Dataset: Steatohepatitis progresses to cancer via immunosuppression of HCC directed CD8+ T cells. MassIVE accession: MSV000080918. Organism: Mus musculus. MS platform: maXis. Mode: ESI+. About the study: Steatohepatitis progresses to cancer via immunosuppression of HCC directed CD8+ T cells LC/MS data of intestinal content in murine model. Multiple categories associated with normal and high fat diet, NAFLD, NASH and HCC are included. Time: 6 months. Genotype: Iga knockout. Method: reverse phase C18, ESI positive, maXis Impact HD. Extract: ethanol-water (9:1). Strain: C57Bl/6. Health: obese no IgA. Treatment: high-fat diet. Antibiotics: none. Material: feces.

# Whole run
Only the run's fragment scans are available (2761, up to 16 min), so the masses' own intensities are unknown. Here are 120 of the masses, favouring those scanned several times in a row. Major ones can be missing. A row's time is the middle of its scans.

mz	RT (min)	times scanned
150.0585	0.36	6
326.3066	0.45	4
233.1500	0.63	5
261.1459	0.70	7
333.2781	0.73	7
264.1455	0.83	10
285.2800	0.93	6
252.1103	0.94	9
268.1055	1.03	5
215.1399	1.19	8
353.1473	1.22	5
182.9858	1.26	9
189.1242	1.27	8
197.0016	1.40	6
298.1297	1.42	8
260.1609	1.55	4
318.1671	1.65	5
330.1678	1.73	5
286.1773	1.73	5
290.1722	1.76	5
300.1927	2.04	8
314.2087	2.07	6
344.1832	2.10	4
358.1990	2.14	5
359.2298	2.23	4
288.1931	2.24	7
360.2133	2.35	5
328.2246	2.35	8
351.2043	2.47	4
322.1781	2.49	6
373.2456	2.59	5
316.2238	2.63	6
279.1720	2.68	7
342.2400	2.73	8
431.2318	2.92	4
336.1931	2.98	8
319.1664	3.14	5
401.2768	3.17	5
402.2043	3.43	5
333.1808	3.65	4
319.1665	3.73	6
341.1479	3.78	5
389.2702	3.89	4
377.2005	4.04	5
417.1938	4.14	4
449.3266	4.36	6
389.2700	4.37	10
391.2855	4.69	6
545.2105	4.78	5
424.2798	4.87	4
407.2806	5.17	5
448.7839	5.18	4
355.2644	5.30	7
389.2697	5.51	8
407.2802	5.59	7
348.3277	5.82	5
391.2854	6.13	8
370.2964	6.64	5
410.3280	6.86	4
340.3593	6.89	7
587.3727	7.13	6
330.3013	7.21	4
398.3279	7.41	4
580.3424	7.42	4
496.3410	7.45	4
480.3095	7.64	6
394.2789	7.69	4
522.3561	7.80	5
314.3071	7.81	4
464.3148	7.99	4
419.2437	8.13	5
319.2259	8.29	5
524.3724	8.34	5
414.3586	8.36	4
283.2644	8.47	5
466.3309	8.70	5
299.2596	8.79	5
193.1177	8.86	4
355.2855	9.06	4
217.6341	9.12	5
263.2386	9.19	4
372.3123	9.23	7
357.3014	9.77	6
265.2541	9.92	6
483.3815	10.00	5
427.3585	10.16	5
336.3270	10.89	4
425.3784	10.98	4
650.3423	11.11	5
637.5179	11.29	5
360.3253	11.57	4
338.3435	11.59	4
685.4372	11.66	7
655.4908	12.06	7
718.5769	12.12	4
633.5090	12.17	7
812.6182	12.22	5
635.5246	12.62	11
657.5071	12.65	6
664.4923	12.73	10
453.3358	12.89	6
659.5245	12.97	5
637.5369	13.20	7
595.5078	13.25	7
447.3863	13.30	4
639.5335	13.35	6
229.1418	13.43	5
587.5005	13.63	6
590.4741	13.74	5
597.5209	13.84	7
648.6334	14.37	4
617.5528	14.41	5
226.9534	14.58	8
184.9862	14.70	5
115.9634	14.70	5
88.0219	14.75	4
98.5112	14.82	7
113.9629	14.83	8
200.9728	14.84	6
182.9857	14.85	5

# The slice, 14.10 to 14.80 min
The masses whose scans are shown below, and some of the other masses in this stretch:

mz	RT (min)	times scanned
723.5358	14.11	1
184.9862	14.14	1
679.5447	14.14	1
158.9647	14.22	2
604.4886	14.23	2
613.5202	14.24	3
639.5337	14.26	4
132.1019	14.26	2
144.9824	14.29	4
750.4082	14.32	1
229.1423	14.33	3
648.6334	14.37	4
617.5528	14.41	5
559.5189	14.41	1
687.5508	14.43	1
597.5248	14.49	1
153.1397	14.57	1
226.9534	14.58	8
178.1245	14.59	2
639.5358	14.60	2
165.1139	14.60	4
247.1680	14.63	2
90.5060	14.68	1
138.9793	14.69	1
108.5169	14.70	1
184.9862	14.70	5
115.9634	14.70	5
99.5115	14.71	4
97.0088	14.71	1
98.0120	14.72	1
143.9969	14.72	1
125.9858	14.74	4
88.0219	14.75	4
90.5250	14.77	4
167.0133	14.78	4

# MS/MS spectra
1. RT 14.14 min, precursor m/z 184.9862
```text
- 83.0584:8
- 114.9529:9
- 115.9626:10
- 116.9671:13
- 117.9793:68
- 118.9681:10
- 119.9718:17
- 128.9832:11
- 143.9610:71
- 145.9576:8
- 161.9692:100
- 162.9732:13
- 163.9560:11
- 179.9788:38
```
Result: Likely inorganic or metal-containing ion. (p = 0.80)

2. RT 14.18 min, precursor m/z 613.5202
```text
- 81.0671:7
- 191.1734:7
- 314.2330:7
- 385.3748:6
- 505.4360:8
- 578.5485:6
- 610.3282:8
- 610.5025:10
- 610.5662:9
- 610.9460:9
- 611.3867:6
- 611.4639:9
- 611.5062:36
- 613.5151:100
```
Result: Ion formula probably C40H69O4+.

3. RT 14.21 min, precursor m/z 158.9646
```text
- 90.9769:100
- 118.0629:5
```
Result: Likely salt cluster ion. This scan alone may not settle the call. (p = 0.89)

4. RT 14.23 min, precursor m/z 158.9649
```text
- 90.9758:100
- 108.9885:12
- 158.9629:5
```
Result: Likely salt cluster ion. This scan alone may not settle the call. (p = 0.83)

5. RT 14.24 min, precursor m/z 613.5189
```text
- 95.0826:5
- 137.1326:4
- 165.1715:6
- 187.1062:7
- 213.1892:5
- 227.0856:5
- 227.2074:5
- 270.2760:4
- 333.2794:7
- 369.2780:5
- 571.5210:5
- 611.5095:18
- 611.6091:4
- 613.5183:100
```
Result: Ion formula probably C40H69O4+. This scan alone may not settle the call.

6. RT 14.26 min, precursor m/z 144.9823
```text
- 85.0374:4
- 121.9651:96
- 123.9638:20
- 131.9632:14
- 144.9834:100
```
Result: Likely inorganic or metal-containing ion. (p = 0.80)

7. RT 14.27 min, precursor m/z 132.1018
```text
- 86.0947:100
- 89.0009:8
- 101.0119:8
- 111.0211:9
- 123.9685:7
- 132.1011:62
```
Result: Ion formula C6H14NO2+; adduct and structure open. This scan alone may not settle the call.

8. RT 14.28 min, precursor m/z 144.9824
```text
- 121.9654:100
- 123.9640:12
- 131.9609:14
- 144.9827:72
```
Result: Likely inorganic or metal-containing ion. (p = 0.80)

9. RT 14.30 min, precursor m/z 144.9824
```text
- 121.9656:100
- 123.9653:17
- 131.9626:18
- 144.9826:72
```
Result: Likely inorganic or metal-containing ion. (p = 0.80)

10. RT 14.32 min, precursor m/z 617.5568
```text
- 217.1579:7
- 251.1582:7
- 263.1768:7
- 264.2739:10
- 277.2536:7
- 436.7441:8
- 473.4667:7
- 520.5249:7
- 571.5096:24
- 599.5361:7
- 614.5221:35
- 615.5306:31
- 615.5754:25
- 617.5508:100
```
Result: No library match. No formula scored well.

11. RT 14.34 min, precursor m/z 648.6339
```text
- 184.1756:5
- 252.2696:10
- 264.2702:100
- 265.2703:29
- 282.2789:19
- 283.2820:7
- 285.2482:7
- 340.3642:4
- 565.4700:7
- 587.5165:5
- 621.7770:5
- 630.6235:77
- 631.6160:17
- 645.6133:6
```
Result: [M+H]+ of Cer 18:1;O2/24:1, C42H81NO3 (rule-based lipid annotation).

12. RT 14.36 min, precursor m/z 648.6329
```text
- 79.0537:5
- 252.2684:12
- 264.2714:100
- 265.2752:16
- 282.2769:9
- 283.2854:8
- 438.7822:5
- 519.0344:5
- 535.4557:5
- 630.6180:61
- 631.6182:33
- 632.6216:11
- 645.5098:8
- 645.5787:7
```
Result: Ion formula C42H82NO3+; adduct and structure open. This scan alone may not settle the call. Much of the strong signal is not assigned to this ion.

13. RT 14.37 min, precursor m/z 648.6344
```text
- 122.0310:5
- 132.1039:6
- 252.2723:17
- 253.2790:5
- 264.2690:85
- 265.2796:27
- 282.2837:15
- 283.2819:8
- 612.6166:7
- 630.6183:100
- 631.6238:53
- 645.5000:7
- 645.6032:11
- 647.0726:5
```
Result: C42H82NO3+; most likely C42H81NO3 as [M+H]+. No structure assigned. (p = 0.88) Likely class: Sphingolipids. This scan alone may not settle the call.

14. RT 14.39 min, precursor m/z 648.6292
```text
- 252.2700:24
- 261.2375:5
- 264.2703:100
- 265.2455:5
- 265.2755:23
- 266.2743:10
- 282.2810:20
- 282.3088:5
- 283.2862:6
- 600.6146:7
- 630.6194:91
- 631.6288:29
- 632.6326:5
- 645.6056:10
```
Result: Lipid: Cer 18:1;O2/24:1 (C42H81NO3, [M+H]+).

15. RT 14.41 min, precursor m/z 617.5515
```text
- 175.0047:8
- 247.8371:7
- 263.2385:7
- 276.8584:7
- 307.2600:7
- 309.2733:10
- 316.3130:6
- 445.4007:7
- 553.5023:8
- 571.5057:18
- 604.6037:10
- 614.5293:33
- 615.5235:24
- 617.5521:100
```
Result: Ion formula probably C40H73O4+.

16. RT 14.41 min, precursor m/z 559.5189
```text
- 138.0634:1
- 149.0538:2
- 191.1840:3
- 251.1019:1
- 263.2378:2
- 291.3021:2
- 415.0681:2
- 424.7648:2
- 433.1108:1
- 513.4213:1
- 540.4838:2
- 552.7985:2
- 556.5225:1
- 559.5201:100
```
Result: Ion formula probably C34H68N2NaO2+. Another ion of the same compound would help confirm this.

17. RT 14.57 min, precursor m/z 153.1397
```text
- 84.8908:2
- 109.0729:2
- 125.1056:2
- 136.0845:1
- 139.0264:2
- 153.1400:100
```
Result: Ion formula probably C9H17N2+.

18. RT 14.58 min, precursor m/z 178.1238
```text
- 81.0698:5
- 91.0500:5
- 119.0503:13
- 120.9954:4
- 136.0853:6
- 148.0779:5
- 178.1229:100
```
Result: Ion formula probably C11H16NO+.

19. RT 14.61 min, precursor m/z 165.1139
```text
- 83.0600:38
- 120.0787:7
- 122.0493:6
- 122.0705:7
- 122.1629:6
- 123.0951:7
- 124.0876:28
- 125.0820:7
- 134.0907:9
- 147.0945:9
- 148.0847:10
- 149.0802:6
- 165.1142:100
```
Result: Ion formula C8H13N4+; adduct and structure open. This scan alone may not settle the call. (p = 0.96)

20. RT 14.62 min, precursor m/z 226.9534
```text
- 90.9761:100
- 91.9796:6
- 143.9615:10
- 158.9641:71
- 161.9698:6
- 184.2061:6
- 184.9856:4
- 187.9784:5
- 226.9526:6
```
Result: Likely salt cluster ion. (p = 0.97)

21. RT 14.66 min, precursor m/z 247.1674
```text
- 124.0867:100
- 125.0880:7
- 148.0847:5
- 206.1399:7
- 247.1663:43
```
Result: Ion formula C12H19N6+; adduct and structure open. This scan alone may not settle the call. (p = 0.97)

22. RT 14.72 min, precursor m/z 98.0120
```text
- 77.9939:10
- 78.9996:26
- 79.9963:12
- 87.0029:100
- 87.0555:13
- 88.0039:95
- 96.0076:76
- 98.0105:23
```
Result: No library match. No formula scored well.

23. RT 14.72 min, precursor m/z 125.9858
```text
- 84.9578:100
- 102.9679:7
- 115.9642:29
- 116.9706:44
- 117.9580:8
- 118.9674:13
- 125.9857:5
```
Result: Likely inorganic or metal-containing ion. (p = 0.80)

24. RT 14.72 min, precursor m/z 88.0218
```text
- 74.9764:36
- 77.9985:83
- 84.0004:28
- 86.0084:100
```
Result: Ion formula probably C3H6NS+. This scan alone may not settle the call.

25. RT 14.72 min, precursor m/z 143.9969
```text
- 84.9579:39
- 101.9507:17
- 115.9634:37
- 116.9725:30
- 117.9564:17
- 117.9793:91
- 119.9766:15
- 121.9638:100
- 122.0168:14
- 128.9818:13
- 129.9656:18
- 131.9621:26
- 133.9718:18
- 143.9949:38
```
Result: Likely inorganic or metal-containing ion. (p = 0.80)

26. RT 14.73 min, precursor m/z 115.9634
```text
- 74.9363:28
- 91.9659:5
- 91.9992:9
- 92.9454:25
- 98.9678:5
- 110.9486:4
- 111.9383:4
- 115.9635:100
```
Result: Likely inorganic or metal-containing ion. (p = 0.80)

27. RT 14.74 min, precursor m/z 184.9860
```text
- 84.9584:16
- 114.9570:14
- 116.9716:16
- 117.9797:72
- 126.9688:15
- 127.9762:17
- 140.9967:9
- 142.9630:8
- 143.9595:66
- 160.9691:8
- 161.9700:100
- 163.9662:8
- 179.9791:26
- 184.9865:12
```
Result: Likely inorganic or metal-containing ion. (p = 0.80)

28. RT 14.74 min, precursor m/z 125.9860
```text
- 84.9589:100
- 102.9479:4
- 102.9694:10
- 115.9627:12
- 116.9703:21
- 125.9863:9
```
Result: Likely inorganic or metal-containing ion. (p = 0.80)

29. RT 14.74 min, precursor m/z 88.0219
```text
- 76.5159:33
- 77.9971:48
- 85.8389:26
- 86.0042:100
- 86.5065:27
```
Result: Ion formula probably C3H6NS+. This scan alone may not settle the call.

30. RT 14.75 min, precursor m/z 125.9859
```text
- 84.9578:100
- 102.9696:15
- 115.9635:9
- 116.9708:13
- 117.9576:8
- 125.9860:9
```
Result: Likely inorganic or metal-containing ion. (p = 0.80)

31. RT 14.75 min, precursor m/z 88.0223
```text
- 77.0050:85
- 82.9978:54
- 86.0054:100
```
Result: Ion formula C3H6NS+; adduct and structure open. This scan alone may not settle the call.

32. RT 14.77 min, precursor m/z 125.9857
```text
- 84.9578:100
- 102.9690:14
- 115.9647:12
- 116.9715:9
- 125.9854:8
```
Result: Likely inorganic or metal-containing ion. (p = 0.80)

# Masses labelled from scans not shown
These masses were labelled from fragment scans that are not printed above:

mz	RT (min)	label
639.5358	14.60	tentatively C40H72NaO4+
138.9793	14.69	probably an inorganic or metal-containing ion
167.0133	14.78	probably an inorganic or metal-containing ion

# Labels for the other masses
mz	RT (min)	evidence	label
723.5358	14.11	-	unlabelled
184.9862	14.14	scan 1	probably an inorganic or metal-containing ion
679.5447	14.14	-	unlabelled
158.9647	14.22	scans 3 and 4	probably a salt cluster ion
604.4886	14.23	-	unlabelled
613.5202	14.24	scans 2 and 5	tentatively C40H69O4+
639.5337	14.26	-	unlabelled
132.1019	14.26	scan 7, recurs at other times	probably C6H14NO2+ (perhaps background, or a peak's tail)
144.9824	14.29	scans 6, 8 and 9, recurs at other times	probably an inorganic or metal-containing ion (perhaps background, or a peak's tail)
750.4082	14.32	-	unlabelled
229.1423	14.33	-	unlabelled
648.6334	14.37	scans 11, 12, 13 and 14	Cer 18:1;O2/24:1, C42H81NO3 [M+H]+
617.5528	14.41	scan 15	tentatively C40H73O4+
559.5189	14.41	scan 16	tentatively C34H68N2NaO2+
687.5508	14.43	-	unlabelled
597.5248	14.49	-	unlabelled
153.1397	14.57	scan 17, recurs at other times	tentatively C9H17N2+ (perhaps background, or a peak's tail)
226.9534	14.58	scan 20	probably a salt cluster ion
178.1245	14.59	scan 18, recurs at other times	tentatively C11H16NO+ (perhaps background, or a peak's tail)
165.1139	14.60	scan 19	probably C8H13N4+
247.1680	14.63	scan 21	probably C12H19N6+
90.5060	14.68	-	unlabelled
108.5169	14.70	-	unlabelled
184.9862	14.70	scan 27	probably an inorganic or metal-containing ion
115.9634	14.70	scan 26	probably an inorganic or metal-containing ion
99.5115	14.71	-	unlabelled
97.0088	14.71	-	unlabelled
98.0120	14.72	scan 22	unlabelled
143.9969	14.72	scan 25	probably an inorganic or metal-containing ion
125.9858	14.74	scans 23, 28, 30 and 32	probably an inorganic or metal-containing ion
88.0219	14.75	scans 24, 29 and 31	tentatively C3H6NS+
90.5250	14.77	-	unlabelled